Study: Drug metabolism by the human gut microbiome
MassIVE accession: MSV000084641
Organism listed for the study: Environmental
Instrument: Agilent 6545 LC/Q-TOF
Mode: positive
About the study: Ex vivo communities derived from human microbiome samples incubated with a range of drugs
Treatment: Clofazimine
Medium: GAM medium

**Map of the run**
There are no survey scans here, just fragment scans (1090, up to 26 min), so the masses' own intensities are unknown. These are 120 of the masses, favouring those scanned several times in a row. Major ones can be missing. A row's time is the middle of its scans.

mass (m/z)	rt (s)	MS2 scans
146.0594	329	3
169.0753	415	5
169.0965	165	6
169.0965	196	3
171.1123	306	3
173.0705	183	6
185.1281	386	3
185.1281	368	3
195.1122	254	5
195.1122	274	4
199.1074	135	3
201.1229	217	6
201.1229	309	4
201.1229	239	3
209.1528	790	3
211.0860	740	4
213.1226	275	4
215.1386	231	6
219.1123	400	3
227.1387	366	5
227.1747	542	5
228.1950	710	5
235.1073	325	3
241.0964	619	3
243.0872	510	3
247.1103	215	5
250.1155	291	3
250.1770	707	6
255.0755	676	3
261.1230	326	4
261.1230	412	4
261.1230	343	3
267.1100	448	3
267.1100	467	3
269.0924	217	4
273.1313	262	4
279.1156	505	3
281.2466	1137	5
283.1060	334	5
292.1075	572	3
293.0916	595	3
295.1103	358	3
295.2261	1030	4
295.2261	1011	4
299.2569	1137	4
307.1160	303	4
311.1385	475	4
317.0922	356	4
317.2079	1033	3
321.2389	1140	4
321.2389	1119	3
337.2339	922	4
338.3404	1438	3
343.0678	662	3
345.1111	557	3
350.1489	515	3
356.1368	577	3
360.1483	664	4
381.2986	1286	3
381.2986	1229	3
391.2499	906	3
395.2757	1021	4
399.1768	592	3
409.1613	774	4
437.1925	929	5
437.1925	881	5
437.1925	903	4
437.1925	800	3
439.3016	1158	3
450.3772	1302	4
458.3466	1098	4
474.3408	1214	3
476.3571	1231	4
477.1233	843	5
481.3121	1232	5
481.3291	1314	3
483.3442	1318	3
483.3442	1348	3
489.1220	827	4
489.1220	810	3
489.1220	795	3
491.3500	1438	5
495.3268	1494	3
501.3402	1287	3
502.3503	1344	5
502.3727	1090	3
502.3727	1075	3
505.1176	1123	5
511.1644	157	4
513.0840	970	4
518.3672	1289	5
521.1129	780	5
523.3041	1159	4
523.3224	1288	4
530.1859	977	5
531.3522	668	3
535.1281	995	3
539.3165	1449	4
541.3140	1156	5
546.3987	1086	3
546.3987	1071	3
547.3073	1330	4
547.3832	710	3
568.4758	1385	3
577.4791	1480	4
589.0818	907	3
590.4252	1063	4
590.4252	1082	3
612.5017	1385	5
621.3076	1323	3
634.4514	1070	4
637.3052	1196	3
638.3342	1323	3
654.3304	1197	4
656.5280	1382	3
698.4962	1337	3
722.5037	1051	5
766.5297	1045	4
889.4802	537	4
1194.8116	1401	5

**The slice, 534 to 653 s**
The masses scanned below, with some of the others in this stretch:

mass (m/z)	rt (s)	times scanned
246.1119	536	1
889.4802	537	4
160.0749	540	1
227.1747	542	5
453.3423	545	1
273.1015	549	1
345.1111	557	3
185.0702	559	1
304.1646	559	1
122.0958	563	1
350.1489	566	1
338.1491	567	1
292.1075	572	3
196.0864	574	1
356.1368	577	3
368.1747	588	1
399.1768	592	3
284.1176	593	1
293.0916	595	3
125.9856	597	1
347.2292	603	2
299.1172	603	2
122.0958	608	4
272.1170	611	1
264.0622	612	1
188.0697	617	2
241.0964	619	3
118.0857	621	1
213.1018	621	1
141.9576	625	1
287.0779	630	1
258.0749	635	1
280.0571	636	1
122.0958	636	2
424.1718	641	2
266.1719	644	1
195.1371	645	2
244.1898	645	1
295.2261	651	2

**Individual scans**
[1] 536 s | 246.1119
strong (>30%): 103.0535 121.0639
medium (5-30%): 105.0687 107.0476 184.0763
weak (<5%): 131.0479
The ion is C14H16NO3+.
Peaks: m/z 103.0535 C8H7+; m/z 105.0687 C8H9+; m/z 121.0639 C8H9O+; m/z 131.0479 C9H7O+

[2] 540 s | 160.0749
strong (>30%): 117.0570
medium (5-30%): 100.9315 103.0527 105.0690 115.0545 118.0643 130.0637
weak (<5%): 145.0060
Ion C10H10NO+, likely [M+H]+ of C10H9NO; structure open.
Peaks: m/z 105.0690 C8H9+; m/z 115.0545 C9H7+; m/z 117.0570 C8H7N+•; m/z 118.0643 C8H8N+; m/z 130.0637 C9H8N+
Ranked candidates for C10H9NO [M+H]+: 0.14 Indole-3-acetaldehyde, O=CCc1c[nH]c2ccccc12; 0.86 something else

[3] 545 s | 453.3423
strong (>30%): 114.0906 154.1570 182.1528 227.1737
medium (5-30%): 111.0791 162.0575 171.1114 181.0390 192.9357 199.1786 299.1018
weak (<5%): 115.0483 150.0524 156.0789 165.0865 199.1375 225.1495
The ion is C24H45N4O4+. Likely class: Carboxylic acids and derivatives.
Peaks: m/z 114.0906 C6H12NO+; m/z 165.0865 C5H13N2O4+; m/z 171.1114 C8H15N2O2+; m/z 182.1528 C11H20NO+; m/z 227.1737 C12H23N2O2+

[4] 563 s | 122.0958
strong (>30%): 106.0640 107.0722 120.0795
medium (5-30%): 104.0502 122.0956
[M+H]+ of C8H11N; a weak lead is N,N-Dimethylaniline, CN(C)c1ccccc1 or something close to it. Likely class: Pyridines and derivatives.
Peaks: m/z 106.0640 C7H8N+; m/z 107.0722 C7H9N+•; m/z 122.0956 C8H12N+ precursor
Ranked candidates for C8H11N [M+H]+: 0.29 N,N-Dimethylaniline, CN(C)c1ccccc1; 0.05 2,4,6-Trimethylpyridine, Cc1cc(C)nc(C)c1; 0.66 something else

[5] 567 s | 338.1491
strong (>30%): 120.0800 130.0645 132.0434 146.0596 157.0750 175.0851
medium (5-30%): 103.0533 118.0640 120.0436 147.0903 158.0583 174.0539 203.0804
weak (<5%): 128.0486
Ion C19H20N3O3+, likely [M+H]+ of C19H19N3O3; structure open.
Peaks: m/z 103.0533 C8H7+; m/z 118.0640 C8H8N+; m/z 120.0436 C7H6NO+; m/z 120.0800 C8H10N+; m/z 128.0486 C9H6N+; m/z 130.0645 C9H8N+; m/z 132.0434 C8H6NO+; m/z 146.0596 C9H8NO+; m/z 147.0903 C9H11N2+; m/z 157.0750 C10H9N2+; m/z 174.0539 C10H8NO2+; m/z 175.0851 C10H11N2O+; m/z 203.0804 C11H11N2O2+

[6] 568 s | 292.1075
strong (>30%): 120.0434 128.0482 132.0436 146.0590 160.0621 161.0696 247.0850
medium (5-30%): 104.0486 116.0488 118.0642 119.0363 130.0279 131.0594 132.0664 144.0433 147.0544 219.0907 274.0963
Ion C17H14N3O2+, likely [M+H]+ of C17H13N3O2; structure open. Likely class: Diazanaphthalenes.
Peaks: m/z 104.0486 C7H6N+; m/z 116.0488 C8H6N+; m/z 118.0642 C8H8N+; m/z 120.0434 C7H6NO+; m/z 128.0482 C9H6N+; m/z 131.0594 C8H7N2+; m/z 132.0436 C8H6NO+; m/z 144.0433 C9H6NO+; m/z 146.0590 C9H8NO+; m/z 147.0544 C8H7N2O+; m/z 160.0621 C9H8N2O+•; m/z 161.0696 C9H9N2O+; m/z 219.0907 C15H11N2+; m/z 247.0850 C16H11N2O+; m/z 274.0963 C17H12N3O+
Ranked candidates for C17H13N3O2 [M+H]+: 0.13 O=C1Nc2ccccc2C1Cc1nc2ccccc2c(=O)[nH]1 (in silico); 0.08 O=c1c2ccccc2nc2n1C1Nc3ccccc3C1(O)C2; 0.79 something else

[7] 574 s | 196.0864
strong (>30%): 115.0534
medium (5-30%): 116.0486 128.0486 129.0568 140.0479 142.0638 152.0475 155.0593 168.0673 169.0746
Ion C12H10N3+, likely [M+H]+ of C12H9N3; structure open.
Peaks: m/z 115.0534 C9H7+; m/z 116.0486 C8H6N+; m/z 128.0486 C9H6N+; m/z 142.0638 C10H8N+; m/z 155.0593 C10H7N2+; m/z 168.0673 C11H8N2+•; m/z 169.0746 C11H9N2+

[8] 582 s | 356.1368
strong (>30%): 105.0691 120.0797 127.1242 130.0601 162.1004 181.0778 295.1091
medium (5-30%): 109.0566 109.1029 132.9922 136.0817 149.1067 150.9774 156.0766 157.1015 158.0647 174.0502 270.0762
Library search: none. Formula: undetermined. Small ions: 156.0766 C6H10N3O2+, 149.1067 C9H13N2+, 105.0691 C8H9+.

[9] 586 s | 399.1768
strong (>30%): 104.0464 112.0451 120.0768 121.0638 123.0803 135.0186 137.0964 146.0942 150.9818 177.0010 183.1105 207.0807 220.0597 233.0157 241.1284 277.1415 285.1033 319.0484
Ion formula probably C21H28NaO6+. Much of the strong signal is not assigned to this ion.

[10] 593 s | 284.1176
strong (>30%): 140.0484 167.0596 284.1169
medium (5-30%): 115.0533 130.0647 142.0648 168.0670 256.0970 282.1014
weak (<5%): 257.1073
Ion C19H14N3+, likely [M+H]+ of C19H13N3; structure open.
Peaks: m/z 115.0533 C9H7+; m/z 130.0647 C9H8N+; m/z 140.0484 C10H6N+; m/z 142.0648 C10H8N+; m/z 167.0596 C11H7N2+; m/z 257.1073 C18H13N2+; m/z 284.1169 C19H14N3+ precursor
Ranked candidates for C19H13N3 [M+H]+: 0.41 Eudistomin U, c1ccc2c(-c3nccc4c3[nH]c3ccccc34)c[nH]c2c1; 0.11 Marinoquinoline E, c1ccc2c(c1)nc(-c1c[nH]c3ccccc13)c1[nH]ccc12; 0.04 4-(1H-indol-2-yl)-3H-pyrrolo[2,3-c]quinoline, c1ccc2[nH]c(-c3nc4ccccc4c4cc[nH]c34)cc2c1; 0.04 2-(1H-indol-3-yl)-1H-perimidine, c1cc2c3c(cccc3c1)NC(c1c[nH]c3ccccc13)=N2; 0.40 something else

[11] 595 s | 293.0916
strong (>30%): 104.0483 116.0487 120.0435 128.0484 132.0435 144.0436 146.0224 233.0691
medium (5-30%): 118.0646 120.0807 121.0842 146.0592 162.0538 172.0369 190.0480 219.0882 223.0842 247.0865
Ion C17H13N2O3+, likely [M+H]+ of C17H12N2O3; structure open.
Peaks: m/z 104.0483 C7H6N+; m/z 116.0487 C8H6N+; m/z 118.0646 C8H8N+; m/z 120.0435 C7H6NO+; m/z 128.0484 C9H6N+; m/z 132.0435 C8H6NO+; m/z 144.0436 C9H6NO+; m/z 146.0592 C9H8NO+; m/z 162.0538 C9H8NO2+; m/z 233.0691 C15H9N2O+; m/z 247.0865 C16H11N2O+
Ranked candidates for C17H12N2O3 [M+H]+: 0.30 O=C1CC2(O)c3ccccc3N3C(=O)c4ccccc4N1C32; 0.04 O=C1C2ON=C(c3ccccc3)C2C(=O)N1c1ccccc1; 0.66 something else

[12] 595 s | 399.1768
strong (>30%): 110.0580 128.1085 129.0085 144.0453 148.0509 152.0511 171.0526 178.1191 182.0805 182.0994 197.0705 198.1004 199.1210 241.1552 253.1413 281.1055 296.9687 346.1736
Ion formula probably C21H28NaO6+. This ion alone may not settle the call. Much of the strong signal is not assigned to this ion.

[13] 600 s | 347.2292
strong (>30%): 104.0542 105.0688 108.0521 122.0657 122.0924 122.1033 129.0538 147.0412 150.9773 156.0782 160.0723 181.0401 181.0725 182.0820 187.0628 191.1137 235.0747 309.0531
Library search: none. Formula: undetermined. Small ions: 129.0538 C6H9O3+.

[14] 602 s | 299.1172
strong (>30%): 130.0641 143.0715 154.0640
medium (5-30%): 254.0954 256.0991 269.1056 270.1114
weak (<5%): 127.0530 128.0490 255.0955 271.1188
Ion formula probably C20H15N2O+.
Peaks: m/z 127.0530 C10H7+; m/z 128.0490 C9H6N+; m/z 130.0641 C9H8N+; m/z 143.0715 C10H9N+•; m/z 154.0640 C11H8N+; m/z 254.0954 C19H12N+; m/z 269.1056 C19H13N2+

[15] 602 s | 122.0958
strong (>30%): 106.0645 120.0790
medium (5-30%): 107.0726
[M+H]+ of C8H11N; a weak lead is N,N-Dimethylaniline, CN(C)c1ccccc1 or something close to it. Likely class: Pyridines and derivatives.
Peaks: m/z 106.0645 C7H8N+; m/z 107.0726 C7H9N+•
Ranked candidates for C8H11N [M+H]+: 0.34 N,N-Dimethylaniline, CN(C)c1ccccc1; 0.05 2,4,6-Trimethylpyridine, Cc1cc(C)nc(C)c1; 0.61 something else

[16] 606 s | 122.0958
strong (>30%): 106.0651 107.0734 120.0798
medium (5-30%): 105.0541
[M+H]+ of C8H11N; a weak lead is N,N-Dimethylaniline, CN(C)c1ccccc1 or something close to it. Likely class: Pyridines and derivatives.
Peaks: m/z 106.0651 C7H8N+; m/z 107.0734 C7H9N+•
Ranked candidates for C8H11N [M+H]+: 0.34 N,N-Dimethylaniline, CN(C)c1ccccc1; 0.05 2,4,6-Trimethylpyridine, Cc1cc(C)nc(C)c1; 0.61 something else

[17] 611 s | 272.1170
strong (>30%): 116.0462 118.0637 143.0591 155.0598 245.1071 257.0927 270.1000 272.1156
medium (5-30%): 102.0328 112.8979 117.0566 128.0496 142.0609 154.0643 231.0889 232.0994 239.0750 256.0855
Ion C18H14N3+, likely [M+H]+ of C18H13N3; structure open.
Peaks: m/z 102.0328 C7H4N+; m/z 117.0566 C8H7N+•; m/z 118.0637 C8H8N+; m/z 128.0496 C9H6N+; m/z 143.0591 C9H7N2+; m/z 154.0643 C11H8N+; m/z 155.0598 C10H7N2+; m/z 232.0994 C16H12N2+•; m/z 245.1071 C17H13N2+; m/z 256.0855 C17H10N3+; m/z 272.1156 C18H14N3+ precursor

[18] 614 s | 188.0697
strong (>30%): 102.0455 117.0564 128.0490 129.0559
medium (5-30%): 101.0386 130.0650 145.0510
The ion is C11H10NO2+. Likely class: Quinolines and derivatives.
Peaks: m/z 101.0386 C8H5+; m/z 102.0455 C8H6+•; m/z 117.0564 C8H7N+•; m/z 128.0490 C9H6N+; m/z 129.0559 C9H7N+•; m/z 130.0650 C9H8N+; m/z 145.0510 C9H7NO+•

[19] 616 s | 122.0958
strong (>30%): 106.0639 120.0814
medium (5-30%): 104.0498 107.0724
Ion formula probably C8H12N+. The call may need more than this one scan.
Peaks: m/z 106.0639 C7H8N+; m/z 107.0724 C7H9N+•
Ranked candidates for C8H11N [M+H]+: 0.17 2,4,6-Trimethylpyridine, Cc1cc(C)nc(C)c1; 0.03 2,4,5-trimethylpyridine, Cc1cc(C)c(C)cn1; 0.80 something else

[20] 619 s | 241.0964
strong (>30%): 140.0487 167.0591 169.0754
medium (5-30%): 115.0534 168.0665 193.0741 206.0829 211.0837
Ion C14H13N2O2+, likely [M+H]+ of C14H12N2O2; structure open.
Peaks: m/z 115.0534 C9H7+; m/z 140.0487 C10H6N+; m/z 167.0591 C11H7N2+; m/z 169.0754 C11H9N2+
Ranked candidates for C14H12N2O2 [M+H]+: 0.15 3-hydroxy-1-(9H-pyrido[3,4-b]indol-1-yl)propan-1-one, O=C(CCO)c1nccc2c1[nH]c1ccccc12 (in silico); 0.85 something else

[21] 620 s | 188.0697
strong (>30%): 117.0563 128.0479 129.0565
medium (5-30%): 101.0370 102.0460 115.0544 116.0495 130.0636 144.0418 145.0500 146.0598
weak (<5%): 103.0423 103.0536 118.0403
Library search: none. Formula: undetermined. Precursor loses C2H4O2 to 128.0479. Small ions: 145.0500 C7H5N4+, 116.0495 C8H6N+.

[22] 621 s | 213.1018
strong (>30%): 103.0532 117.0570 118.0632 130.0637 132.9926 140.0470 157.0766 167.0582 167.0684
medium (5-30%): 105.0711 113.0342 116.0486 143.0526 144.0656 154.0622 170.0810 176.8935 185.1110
Ion formula probably C13H13N2O+. The call may need more than this one scan.

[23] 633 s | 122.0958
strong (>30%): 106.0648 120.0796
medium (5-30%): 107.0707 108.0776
[M+H]+ of C8H11N; a weak lead is N,N-Dimethylaniline, CN(C)c1ccccc1 or something close to it. Likely class: Pyridines and derivatives.
Peaks: m/z 106.0648 C7H8N+
Ranked candidates for C8H11N [M+H]+: 0.34 N,N-Dimethylaniline, CN(C)c1ccccc1; 0.05 2,4,6-Trimethylpyridine, Cc1cc(C)nc(C)c1; 0.61 something else

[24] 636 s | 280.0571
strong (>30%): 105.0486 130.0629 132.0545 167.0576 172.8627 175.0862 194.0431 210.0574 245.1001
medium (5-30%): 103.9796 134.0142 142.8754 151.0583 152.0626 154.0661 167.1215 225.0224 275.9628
Ion formula probably C14H11NNaO4+. This ion alone may not settle the call. Much of the strong signal is not assigned to this ion.

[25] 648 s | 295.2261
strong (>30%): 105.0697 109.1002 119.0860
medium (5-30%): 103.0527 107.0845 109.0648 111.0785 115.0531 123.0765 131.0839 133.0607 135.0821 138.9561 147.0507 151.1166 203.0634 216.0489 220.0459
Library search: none. Formula: undetermined. Small ions: 109.0648 C7H9O+, 105.0697 C8H9+.

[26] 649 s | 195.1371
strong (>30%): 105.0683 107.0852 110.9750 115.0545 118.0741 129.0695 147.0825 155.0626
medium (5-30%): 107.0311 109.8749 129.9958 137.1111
Ion C12H19O2+, likely [M+H]+ of C12H18O2; structure open. Much of the strong signal is not assigned to this ion.

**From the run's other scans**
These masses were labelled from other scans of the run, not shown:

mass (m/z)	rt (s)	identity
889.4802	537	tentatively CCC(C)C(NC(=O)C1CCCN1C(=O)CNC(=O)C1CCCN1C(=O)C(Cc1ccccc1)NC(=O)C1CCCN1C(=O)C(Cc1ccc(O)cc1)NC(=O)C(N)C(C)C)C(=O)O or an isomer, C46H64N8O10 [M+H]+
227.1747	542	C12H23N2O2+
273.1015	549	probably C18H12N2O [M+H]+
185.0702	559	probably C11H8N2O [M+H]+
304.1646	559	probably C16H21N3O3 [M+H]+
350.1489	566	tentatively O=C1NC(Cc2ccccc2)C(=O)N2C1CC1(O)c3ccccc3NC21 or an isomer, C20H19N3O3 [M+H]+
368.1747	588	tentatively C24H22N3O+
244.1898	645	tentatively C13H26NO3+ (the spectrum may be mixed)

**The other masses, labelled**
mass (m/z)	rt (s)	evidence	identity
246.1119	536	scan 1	C14H16NO3+
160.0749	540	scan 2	probably C10H9NO [M+H]+
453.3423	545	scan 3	C24H45N4O4+
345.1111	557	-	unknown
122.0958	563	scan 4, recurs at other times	tentatively N,N-Dimethylaniline or an isomer, C8H11N [M+H]+, usually a lab contaminant (perhaps background, or a peak's tail)
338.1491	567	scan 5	probably C19H19N3O3 [M+H]+
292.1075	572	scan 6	probably C17H13N3O2 [M+H]+
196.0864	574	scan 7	probably C12H9N3 [M+H]+
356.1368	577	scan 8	unknown
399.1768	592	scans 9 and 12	tentatively C21H28NaO6+ (the spectrum may be mixed)
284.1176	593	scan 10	probably C19H13N3 [M+H]+
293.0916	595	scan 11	probably C17H12N2O3 [M+H]+
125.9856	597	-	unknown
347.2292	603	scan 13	unknown
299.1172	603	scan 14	tentatively C20H15N2O+
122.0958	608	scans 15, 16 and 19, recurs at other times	tentatively N,N-Dimethylaniline or an isomer, C8H11N [M+H]+, usually a lab contaminant (perhaps background, or a peak's tail)
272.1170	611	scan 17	probably C18H13N3 [M+H]+
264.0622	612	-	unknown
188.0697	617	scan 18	C11H10NO2+
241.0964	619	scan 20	probably C14H12N2O2 [M+H]+
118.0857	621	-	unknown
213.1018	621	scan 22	tentatively C13H13N2O+
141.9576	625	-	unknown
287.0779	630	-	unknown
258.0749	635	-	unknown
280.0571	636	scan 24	tentatively C14H11NNaO4+ (the spectrum may be mixed)
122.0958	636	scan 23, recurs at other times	tentatively N,N-Dimethylaniline or an isomer, C8H11N [M+H]+, usually a lab contaminant (perhaps background, or a peak's tail)
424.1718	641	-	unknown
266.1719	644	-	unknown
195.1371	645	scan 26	probably C12H18O2 [M+H]+ (the spectrum may be mixed)
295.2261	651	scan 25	unknown